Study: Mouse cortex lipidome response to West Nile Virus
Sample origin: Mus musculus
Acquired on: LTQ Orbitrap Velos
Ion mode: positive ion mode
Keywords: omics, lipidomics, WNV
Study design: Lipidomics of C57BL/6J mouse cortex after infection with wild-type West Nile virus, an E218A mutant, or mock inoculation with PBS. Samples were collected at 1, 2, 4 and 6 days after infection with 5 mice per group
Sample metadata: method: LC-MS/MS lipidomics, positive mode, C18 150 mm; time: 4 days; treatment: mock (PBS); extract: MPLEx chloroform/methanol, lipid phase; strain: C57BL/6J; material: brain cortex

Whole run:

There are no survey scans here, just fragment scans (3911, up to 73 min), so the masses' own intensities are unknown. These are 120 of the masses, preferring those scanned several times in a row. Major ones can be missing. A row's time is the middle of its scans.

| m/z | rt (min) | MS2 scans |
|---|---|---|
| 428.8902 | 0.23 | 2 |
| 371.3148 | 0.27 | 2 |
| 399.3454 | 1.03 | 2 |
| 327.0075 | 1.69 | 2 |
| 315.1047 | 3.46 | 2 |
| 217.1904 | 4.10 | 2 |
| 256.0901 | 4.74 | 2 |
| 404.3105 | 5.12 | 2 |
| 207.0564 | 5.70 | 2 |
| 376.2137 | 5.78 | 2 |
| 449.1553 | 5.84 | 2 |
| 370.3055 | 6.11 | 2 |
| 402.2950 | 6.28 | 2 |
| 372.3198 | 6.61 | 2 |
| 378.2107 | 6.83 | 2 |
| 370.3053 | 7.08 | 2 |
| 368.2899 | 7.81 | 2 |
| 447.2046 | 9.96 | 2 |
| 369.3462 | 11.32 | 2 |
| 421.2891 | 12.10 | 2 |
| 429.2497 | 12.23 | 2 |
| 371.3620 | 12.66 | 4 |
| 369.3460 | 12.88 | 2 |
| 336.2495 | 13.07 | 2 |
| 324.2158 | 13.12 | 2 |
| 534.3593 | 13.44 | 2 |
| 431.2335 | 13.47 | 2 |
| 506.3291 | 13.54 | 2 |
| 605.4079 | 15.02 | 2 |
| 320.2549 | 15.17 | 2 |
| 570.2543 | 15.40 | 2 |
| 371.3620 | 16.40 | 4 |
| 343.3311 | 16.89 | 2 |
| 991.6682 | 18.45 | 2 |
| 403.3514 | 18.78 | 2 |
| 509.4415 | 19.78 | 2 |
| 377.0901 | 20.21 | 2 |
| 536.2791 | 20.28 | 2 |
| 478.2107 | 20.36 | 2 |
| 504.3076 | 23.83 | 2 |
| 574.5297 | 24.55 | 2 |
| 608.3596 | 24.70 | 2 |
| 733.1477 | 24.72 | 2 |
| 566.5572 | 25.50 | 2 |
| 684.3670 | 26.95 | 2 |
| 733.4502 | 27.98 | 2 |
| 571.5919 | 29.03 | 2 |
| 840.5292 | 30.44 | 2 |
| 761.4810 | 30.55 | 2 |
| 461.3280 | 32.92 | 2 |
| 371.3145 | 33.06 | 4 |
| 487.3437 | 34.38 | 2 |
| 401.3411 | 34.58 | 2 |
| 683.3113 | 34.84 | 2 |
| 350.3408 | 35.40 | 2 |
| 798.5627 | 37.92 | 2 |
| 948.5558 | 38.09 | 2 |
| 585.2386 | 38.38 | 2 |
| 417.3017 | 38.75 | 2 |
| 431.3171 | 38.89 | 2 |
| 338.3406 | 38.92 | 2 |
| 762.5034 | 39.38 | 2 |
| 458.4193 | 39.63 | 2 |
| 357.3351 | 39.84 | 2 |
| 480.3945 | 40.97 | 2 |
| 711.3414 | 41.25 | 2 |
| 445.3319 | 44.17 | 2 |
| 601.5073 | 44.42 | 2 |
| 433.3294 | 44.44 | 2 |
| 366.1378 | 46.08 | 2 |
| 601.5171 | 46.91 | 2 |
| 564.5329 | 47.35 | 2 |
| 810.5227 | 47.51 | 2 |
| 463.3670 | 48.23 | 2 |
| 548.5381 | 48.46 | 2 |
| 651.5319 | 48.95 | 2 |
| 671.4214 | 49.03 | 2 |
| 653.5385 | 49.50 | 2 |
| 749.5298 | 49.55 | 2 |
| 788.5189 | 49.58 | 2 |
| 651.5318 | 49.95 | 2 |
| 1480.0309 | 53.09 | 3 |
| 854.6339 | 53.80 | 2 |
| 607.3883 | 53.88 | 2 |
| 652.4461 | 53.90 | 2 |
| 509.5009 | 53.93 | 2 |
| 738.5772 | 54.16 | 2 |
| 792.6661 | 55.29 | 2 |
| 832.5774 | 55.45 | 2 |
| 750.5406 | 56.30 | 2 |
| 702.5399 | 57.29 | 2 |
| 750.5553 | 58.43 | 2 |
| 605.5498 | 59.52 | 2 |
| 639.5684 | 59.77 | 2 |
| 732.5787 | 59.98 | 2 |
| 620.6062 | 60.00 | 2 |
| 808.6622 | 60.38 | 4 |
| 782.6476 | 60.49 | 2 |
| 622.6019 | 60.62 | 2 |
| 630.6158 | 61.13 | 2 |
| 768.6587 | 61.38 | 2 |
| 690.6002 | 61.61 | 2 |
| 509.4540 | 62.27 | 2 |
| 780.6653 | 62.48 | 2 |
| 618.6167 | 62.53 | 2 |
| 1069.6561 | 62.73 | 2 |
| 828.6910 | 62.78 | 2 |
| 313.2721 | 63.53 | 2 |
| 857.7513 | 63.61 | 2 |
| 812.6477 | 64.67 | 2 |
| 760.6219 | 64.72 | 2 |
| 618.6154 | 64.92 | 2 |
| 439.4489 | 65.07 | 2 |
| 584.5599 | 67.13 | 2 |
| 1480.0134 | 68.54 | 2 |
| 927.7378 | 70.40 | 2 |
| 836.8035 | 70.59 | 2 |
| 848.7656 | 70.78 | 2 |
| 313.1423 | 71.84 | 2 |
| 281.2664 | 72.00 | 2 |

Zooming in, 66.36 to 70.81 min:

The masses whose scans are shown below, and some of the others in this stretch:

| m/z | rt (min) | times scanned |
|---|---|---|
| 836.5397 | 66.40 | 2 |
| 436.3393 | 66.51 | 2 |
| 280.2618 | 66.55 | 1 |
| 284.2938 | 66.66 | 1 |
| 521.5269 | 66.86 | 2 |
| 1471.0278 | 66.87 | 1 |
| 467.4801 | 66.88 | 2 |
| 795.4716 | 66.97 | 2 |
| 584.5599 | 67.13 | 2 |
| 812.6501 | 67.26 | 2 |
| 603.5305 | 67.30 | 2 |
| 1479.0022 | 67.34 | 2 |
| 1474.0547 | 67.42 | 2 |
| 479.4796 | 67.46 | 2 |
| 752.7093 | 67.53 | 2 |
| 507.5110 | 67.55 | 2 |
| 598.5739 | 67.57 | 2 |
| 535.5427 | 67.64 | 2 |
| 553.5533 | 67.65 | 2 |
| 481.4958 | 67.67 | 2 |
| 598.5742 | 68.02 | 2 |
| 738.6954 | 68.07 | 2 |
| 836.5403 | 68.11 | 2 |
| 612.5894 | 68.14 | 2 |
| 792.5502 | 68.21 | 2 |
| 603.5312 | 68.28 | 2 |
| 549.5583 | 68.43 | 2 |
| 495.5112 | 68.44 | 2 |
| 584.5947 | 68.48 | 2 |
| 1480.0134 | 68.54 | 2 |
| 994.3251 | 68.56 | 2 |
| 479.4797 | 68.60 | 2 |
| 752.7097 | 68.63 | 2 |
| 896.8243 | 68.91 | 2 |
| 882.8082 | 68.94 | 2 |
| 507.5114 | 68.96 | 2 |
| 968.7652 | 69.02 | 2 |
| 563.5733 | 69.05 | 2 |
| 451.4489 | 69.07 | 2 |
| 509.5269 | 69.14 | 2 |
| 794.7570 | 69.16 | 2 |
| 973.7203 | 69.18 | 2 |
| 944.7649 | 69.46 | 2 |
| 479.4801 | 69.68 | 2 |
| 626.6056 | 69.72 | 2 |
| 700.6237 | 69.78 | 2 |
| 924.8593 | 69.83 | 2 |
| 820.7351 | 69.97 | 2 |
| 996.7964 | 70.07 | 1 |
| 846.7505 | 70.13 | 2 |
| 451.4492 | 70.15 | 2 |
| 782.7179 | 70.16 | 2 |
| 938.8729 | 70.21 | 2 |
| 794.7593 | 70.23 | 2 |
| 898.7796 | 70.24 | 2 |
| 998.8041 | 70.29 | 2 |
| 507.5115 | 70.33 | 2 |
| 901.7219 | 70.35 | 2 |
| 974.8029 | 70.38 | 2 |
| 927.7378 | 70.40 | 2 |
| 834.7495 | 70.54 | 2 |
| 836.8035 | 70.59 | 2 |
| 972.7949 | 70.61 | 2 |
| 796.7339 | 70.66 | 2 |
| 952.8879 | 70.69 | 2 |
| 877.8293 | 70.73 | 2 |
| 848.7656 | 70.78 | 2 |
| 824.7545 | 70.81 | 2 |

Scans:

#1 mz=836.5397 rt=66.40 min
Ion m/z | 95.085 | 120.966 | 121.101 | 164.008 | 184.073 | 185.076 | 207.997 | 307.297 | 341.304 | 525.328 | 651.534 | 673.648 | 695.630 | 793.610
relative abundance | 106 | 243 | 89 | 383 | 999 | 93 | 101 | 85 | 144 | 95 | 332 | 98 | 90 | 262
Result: Probably PS 40:6, C46H78NO10P, as [M+H]+.
Assigned peaks: 341.304 C21H41O3+; 184.073 C5H15NO4P+; 121.101 C9H13+; 95.085 C7H11+

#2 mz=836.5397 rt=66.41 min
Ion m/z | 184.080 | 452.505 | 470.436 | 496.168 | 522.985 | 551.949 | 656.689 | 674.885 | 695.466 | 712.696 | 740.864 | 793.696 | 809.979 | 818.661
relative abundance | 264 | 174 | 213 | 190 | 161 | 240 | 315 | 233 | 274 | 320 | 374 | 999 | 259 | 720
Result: Ion formula probably C46H79NO10P+.

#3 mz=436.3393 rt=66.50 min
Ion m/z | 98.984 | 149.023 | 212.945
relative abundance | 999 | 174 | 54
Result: Ion formula probably C26H46NO4+. Much of the strong signal is not assigned to this ion.

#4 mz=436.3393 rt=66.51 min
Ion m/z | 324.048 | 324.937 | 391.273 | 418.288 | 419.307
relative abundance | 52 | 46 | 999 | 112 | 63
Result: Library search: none. Formula candidates: C26H46NO4+, score 0.11.

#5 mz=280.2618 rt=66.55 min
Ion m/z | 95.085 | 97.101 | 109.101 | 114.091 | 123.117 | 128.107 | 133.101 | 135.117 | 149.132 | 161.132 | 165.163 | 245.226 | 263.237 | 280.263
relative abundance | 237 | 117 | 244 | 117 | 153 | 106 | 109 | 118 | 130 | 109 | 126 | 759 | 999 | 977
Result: Probably FA 18:2 amide, C18H33NO, as [M+H]+.
Assigned peaks: 280.263 C18H34NO+ precursor; 263.237 C18H31O+ loss of NH3; 245.226 C18H29+ loss of H2O + NH3; 165.163 C12H21+ loss of C6H13NO; 149.132 C11H17+ loss of C7H17NO; 135.117 C10H15+ loss of C8H19NO; 133.101 C10H13+; 128.107 C7H14NO+ loss of C11H20; 123.117 C9H15+ loss of C9H19NO; 114.091 C6H12NO+ loss of C12H22; 109.101 C8H13+ loss of C10H21NO; 97.101 C7H13+ loss of C11H21NO; 95.085 C7H11+ loss of C11H23NO

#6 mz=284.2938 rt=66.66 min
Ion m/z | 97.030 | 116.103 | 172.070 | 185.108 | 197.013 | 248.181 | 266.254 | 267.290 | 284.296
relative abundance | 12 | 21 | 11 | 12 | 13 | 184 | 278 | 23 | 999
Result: Ion formula probably C18H38NO+.

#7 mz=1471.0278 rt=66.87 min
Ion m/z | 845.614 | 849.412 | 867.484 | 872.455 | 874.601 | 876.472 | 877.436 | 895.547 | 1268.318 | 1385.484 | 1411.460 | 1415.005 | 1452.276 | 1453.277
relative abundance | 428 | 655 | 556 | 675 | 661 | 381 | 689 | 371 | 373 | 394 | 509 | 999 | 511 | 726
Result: Ion formula probably C81H150NO17P2+. Much of the strong signal is not assigned to this ion.

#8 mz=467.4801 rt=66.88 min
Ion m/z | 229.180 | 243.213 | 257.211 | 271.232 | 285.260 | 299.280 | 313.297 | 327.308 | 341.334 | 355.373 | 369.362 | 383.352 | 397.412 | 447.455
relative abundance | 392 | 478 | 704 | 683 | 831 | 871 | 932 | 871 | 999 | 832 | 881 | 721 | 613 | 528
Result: Ion formula probably C31H63O2+. A better scan would help confirm this. Much of the strong signal is not assigned to this ion.

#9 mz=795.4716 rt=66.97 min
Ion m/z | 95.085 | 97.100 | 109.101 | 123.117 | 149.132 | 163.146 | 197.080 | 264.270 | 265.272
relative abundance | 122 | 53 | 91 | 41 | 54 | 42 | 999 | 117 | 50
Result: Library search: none. No formula scored well. Small ions: 149.132 C11H17+, 109.101 C8H13+, 97.100 C7H13+, 95.085 C7H11+.

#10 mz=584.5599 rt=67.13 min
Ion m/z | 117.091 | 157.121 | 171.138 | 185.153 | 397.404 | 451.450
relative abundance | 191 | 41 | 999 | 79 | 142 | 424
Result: Formula only (level 4): ion C36H74NO4+; adduct uncertain.
Assigned peaks: 451.450 C30H59O2+ loss of C6H15NO2; 397.404 C26H53O2+ loss of C10H21NO2; 185.153 C11H21O2+; 171.138 C10H19O2+; 157.121 C9H17O2+; 117.091 C6H13O2+

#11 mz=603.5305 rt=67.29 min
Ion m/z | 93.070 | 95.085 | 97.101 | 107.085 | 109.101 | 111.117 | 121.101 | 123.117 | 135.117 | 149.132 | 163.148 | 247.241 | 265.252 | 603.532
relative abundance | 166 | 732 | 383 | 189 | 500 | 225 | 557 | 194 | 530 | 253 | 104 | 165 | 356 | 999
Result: Ion formula C39H71O4+; adduct and structure open. Class: Glycerolipids.
Assigned peaks: 603.532 C39H71O4+ precursor; 265.252 C18H33O+; 247.241 C18H31+; 163.148 C12H19+; 149.132 C11H17+; 135.117 C10H15+; 123.117 C9H15+; 121.101 C9H13+; 111.117 C8H15+; 109.101 C8H13+; 107.085 C8H11+; 97.101 C7H13+; 95.085 C7H11+; 93.070 C7H9+

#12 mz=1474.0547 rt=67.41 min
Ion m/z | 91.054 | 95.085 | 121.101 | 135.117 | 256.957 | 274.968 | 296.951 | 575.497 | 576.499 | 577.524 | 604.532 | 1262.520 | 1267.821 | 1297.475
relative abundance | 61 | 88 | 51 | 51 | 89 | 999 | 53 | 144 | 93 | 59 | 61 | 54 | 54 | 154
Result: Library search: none. No formula scored well. Small ions: 135.117 C10H15+, 121.101 C9H13+, 95.085 C7H11+, 91.054 C7H7+.

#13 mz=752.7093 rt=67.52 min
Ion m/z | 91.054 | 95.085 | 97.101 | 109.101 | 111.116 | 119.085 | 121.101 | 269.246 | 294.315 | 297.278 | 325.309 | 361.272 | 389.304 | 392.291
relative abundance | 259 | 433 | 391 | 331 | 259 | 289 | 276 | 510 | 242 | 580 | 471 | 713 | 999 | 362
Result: Level 4: C47H94NO5+.
Assigned peaks: 389.304 C25H41O3+; 361.272 C23H37O3+; 325.309 C21H41O2+; 297.278 C19H37O2+; 294.315 C20H40N+; 269.246 C17H33O2+; 121.101 C9H13+; 119.085 C9H11+; 111.116 C8H15+; 109.101 C8H13+; 97.101 C7H13+; 95.085 C7H11+; 91.054 C7H7+

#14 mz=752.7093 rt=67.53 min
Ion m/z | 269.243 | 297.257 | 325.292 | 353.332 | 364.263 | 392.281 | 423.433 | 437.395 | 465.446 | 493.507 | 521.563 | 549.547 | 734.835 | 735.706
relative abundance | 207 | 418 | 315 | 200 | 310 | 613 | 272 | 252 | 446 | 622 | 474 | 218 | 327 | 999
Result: Ion formula probably C47H94NO5+.

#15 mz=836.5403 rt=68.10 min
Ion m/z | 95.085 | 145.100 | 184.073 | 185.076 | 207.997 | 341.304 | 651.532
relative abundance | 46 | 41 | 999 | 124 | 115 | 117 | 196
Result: Ion C46H79NO10P+, likely [M+H]+ of C46H78NO10P; structure open. Class: Glycerophospholipids.
Assigned peaks: 341.304 C21H41O3+; 184.073 C5H15NO4P+; 145.100 C11H13+; 95.085 C7H11+

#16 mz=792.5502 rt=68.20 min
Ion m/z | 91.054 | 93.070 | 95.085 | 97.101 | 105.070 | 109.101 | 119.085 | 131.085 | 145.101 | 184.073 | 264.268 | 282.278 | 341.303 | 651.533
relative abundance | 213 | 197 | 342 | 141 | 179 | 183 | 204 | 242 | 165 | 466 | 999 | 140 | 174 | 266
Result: Ion formula C45H79NO8P+; adduct and structure open. Class: Glycerophospholipids.
Assigned peaks: 651.533 C43H71O4+ loss of C2H8NO4P; 341.303 C21H41O3+; 282.278 C18H36NO+; 264.268 C18H34N+; 184.073 C5H15NO4P+; 145.101 C11H13+; 131.085 C10H11+; 119.085 C9H11+; 109.101 C8H13+; 105.070 C8H9+; 97.101 C7H13+; 95.085 C7H11+; 93.070 C7H9+; 91.054 C7H7+

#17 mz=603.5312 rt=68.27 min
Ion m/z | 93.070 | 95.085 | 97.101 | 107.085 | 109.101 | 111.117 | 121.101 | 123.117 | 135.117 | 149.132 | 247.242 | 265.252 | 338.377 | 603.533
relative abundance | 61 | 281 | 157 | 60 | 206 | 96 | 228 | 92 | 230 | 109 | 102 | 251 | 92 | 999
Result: Ion C39H71O4+, likely [M+H-H2O]+ of C39H72O5; structure open. Class: Glycerolipids.
Assigned peaks: 603.533 C39H71O4+ precursor; 265.252 C18H33O+; 247.242 C18H31+; 149.132 C11H17+; 135.117 C10H15+; 123.117 C9H15+; 121.101 C9H13+; 111.117 C8H15+; 109.101 C8H13+; 107.085 C8H11+; 97.101 C7H13+; 95.085 C7H11+; 93.070 C7H9+

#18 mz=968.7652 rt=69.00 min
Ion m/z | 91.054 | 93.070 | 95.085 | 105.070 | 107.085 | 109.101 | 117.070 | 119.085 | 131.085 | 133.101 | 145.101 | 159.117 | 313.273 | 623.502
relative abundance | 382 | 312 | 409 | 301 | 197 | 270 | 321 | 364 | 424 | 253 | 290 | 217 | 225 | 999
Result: triacylglycerol; TG 60:12; C63H98O6; [M+NH4]+.
Assigned peaks: 623.502 C41H67O4+; 313.273 C19H37O3+; 159.117 C12H15+; 145.101 C11H13+; 133.101 C10H13+; 131.085 C10H11+; 119.085 C9H11+; 117.070 C9H9+; 109.101 C8H13+; 107.085 C8H11+; 105.070 C8H9+; 95.085 C7H11+; 93.070 C7H9+; 91.054 C7H7+

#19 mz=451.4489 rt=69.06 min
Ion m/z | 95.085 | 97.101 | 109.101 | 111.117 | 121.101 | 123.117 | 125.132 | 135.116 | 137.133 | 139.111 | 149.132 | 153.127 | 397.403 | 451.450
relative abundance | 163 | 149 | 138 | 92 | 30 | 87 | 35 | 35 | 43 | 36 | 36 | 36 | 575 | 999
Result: Precursor ion composition C30H59O2+; no structure assigned.
Assigned peaks: 451.450 C30H59O2+ precursor; 397.403 C26H53O2+ loss of C4H6; 153.127 C10H17O+; 149.132 C11H17+; 139.111 C9H15O+; 137.133 C10H17+; 135.116 C10H15+; 125.132 C9H17+; 123.117 C9H15+; 121.101 C9H13+; 111.117 C8H15+; 109.101 C8H13+; 97.101 C7H13+; 95.085 C7H11+

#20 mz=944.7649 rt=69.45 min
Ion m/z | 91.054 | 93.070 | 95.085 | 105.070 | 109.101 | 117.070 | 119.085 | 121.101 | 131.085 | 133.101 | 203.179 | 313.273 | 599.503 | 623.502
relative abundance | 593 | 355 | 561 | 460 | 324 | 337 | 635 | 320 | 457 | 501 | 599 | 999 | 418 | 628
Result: Lipid: TG 58:10 (C61H98O6, [M+NH4]+).
Assigned peaks: 623.502 C41H67O4+; 599.503 C39H67O4+; 313.273 C19H37O3+; 203.179 C15H23+; 133.101 C10H13+; 131.085 C10H11+; 121.101 C9H13+; 119.085 C9H11+; 117.070 C9H9+; 109.101 C8H13+; 105.070 C8H9+; 95.085 C7H11+; 93.070 C7H9+; 91.054 C7H7+

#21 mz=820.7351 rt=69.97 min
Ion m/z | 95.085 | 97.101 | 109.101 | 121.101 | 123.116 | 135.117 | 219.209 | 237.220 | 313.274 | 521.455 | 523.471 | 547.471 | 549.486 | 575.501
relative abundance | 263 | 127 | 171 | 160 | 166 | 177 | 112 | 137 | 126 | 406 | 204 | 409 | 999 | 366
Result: Lipid: TG 48:2 (C51H94O6, [M+NH4]+).
Assigned peaks: 575.501 C37H67O4+; 549.486 C35H65O4+; 547.471 C35H63O4+; 523.471 C33H63O4+; 521.455 C33H61O4+; 313.274 C19H37O3+; 237.220 C16H29O+; 219.209 C16H27+; 135.117 C10H15+; 123.116 C9H15+; 121.101 C9H13+; 109.101 C8H13+; 97.101 C7H13+; 95.085 C7H11+

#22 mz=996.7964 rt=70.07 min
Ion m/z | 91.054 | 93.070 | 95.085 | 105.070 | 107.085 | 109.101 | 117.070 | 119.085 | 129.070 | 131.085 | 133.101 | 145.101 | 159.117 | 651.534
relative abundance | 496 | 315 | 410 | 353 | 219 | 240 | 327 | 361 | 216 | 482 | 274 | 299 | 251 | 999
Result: Lipid: TG 62:12 (C65H102O6, [M+NH4]+).
Assigned peaks: 651.534 C43H71O4+; 159.117 C12H15+; 145.101 C11H13+; 133.101 C10H13+; 131.085 C10H11+; 129.070 C10H9+; 119.085 C9H11+; 117.070 C9H9+; 109.101 C8H13+; 107.085 C8H11+; 105.070 C8H9+; 95.085 C7H11+; 93.070 C7H9+; 91.054 C7H7+

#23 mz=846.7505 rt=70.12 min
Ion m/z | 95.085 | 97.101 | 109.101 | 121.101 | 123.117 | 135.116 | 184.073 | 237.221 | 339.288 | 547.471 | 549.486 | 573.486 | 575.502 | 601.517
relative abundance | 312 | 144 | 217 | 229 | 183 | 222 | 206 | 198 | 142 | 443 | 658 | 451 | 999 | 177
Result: Lipid: TG 50:3 (C53H96O6, [M+NH4]+). Sum composition; the individual chains are not resolved.
Assigned peaks: 601.517 C39H69O4+; 575.502 C37H67O4+; 573.486 C37H65O4+; 549.486 C35H65O4+; 547.471 C35H63O4+; 339.288 C21H39O3+; 237.221 C16H29O+; 135.116 C10H15+; 123.117 C9H15+; 121.101 C9H13+; 109.101 C8H13+; 97.101 C7H13+; 95.085 C7H11+

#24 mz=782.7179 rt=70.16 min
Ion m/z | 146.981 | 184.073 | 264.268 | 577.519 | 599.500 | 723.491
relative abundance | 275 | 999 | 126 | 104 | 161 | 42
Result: TG 45:0, C48H92O6, [M+NH4]+ (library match). Only the total of carbons and double bonds is known. (triacylglycerol)

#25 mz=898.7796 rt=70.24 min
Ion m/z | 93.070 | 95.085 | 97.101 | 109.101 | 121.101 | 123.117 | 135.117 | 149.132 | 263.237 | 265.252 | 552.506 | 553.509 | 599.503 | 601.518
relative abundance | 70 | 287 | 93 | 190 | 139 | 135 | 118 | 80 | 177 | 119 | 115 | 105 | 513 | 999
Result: triacylglycerol; TG 54:5; C57H100O6; [M+NH4]+.
Assigned peaks: 601.518 C39H69O4+; 599.503 C39H67O4+; 265.252 C18H33O+; 263.237 C18H31O+; 149.132 C11H17+; 135.117 C10H15+; 123.117 C9H15+; 121.101 C9H13+; 109.101 C8H13+; 97.101 C7H13+; 95.085 C7H11+; 93.070 C7H9+

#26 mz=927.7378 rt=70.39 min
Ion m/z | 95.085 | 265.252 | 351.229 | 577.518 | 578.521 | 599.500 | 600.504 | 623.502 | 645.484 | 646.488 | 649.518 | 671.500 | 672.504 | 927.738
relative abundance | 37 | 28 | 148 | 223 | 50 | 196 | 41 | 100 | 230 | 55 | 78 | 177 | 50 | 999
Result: Ion formula probably C59H100NaO6+.
Assigned peaks: 927.738 C59H100NaO6+ precursor; 671.500 C43H68NaO4+; 351.229 C22H32NaO2+; 265.252 C18H33O+; 95.085 C7H11+

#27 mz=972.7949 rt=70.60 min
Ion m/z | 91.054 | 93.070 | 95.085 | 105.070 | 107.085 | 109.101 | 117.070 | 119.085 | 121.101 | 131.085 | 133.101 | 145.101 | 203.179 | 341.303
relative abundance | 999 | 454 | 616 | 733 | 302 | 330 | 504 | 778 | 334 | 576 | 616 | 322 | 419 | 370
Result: Ion formula probably C63H106NO6+.
Assigned peaks: 341.303 C21H41O3+; 203.179 C15H23+; 145.101 C11H13+; 133.101 C10H13+; 131.085 C10H11+; 121.101 C9H13+; 119.085 C9H11+; 117.070 C9H9+; 109.101 C8H13+; 107.085 C8H11+; 105.070 C8H9+; 95.085 C7H11+; 93.070 C7H9+; 91.054 C7H7+

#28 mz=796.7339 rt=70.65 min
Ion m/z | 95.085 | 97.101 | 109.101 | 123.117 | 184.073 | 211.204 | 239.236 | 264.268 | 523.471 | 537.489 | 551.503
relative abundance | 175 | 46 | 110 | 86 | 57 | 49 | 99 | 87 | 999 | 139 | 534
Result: Level 3: TG 46:0 | C49H94O6 | [M+NH4]+.
Assigned peaks: 551.503 C35H67O4+; 537.489 C34H65O4+; 523.471 C33H63O4+; 264.268 C18H34N+; 239.236 C16H31O+; 211.204 C14H27O+; 123.117 C9H15+; 109.101 C8H13+; 97.101 C7H13+; 95.085 C7H11+

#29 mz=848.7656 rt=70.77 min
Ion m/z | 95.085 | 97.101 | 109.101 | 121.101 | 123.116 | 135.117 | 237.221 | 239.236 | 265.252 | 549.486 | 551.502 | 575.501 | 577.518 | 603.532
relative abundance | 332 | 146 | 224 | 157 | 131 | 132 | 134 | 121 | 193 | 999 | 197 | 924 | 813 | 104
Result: Lipid: TG 50:2 (C53H98O6, [M+NH4]+).
Assigned peaks: 603.532 C39H71O4+; 577.518 C37H69O4+; 575.501 C37H67O4+; 551.502 C35H67O4+; 549.486 C35H65O4+; 265.252 C18H33O+; 239.236 C16H31O+; 237.221 C16H29O+; 135.117 C10H15+; 123.116 C9H15+; 121.101 C9H13+; 109.101 C8H13+; 97.101 C7H13+; 95.085 C7H11+

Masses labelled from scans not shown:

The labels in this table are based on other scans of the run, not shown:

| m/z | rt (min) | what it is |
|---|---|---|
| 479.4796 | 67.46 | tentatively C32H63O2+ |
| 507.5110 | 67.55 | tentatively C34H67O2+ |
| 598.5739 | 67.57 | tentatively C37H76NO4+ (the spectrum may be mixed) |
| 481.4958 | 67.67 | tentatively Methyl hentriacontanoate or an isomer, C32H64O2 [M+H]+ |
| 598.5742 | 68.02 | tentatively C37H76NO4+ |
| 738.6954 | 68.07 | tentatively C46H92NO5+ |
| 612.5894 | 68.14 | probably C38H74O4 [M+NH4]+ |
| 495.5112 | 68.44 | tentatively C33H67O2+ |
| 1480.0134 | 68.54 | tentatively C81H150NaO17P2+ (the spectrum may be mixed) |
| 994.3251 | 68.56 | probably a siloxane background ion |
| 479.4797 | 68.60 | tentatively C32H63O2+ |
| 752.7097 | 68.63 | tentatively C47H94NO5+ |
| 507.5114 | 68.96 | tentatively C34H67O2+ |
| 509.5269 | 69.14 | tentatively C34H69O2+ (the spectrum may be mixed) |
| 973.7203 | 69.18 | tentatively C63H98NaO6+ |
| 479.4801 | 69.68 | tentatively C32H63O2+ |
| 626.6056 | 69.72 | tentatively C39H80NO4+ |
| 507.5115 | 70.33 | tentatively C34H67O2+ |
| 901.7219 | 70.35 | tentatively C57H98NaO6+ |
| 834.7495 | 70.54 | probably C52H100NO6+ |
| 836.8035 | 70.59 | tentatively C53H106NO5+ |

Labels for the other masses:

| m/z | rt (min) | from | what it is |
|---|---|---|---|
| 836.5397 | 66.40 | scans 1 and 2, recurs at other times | likely PS 40:6, C46H78NO10P [M+H]+ (perhaps background, or a peak's tail) |
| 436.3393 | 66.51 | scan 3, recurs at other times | tentatively C26H46NO4+ (the spectrum may be mixed) (perhaps background, or a peak's tail) |
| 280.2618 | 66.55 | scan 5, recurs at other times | likely FA 18:2 amide, C18H33NO [M+H]+ (perhaps background, or a peak's tail) |
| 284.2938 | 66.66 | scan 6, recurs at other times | tentatively C18H38NO+ (perhaps background, or a peak's tail) |
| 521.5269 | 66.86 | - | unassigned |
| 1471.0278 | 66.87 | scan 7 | tentatively C81H150NO17P2+ (the spectrum may be mixed) |
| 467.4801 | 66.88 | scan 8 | tentatively C31H63O2+ (the spectrum may be mixed) |
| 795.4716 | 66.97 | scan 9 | unassigned |
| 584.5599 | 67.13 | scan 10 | C36H74NO4+ |
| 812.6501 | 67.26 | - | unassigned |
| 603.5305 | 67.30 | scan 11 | C39H71O4+ |
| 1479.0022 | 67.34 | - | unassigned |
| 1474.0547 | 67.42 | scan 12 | unassigned |
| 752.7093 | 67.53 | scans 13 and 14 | C47H94NO5+ |
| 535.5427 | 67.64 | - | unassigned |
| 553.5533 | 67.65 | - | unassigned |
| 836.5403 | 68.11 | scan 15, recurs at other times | probably C46H78NO10P [M+H]+ (perhaps background, or a peak's tail) |
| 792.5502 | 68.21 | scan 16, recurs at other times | C45H79NO8P+ (perhaps background, or a peak's tail) |
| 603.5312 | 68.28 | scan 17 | probably C39H72O5 [M+H-H2O]+ |
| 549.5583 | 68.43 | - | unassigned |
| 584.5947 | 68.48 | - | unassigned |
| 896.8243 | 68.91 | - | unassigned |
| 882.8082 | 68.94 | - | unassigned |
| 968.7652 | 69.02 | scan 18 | TG 60:12, C63H98O6 [M+NH4]+ |
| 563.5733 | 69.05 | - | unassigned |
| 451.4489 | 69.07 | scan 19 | C30H59O2+ |
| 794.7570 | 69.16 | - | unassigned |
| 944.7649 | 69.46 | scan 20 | TG 58:10, C61H98O6 [M+NH4]+ |
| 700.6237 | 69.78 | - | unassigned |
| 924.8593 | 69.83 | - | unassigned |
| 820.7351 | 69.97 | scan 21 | TG 48:2, C51H94O6 [M+NH4]+ |
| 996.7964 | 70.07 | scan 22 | TG 62:12, C65H102O6 [M+NH4]+ |
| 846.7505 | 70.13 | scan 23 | TG 50:3, C53H96O6 [M+NH4]+ |
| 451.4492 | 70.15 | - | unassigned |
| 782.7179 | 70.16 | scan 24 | putatively TG 45:0, C48H92O6 [M+NH4]+ |
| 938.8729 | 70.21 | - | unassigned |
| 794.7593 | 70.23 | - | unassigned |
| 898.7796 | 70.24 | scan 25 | TG 54:5, C57H100O6 [M+NH4]+ |
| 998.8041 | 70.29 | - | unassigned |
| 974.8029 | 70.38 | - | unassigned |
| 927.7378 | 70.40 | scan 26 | tentatively C59H100NaO6+ |
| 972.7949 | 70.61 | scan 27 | tentatively C63H106NO6+ |
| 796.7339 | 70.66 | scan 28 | TG 46:0, C49H94O6 [M+NH4]+ |
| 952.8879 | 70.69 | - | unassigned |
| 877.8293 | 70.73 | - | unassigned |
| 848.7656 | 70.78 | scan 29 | TG 50:2, C53H98O6 [M+NH4]+ |
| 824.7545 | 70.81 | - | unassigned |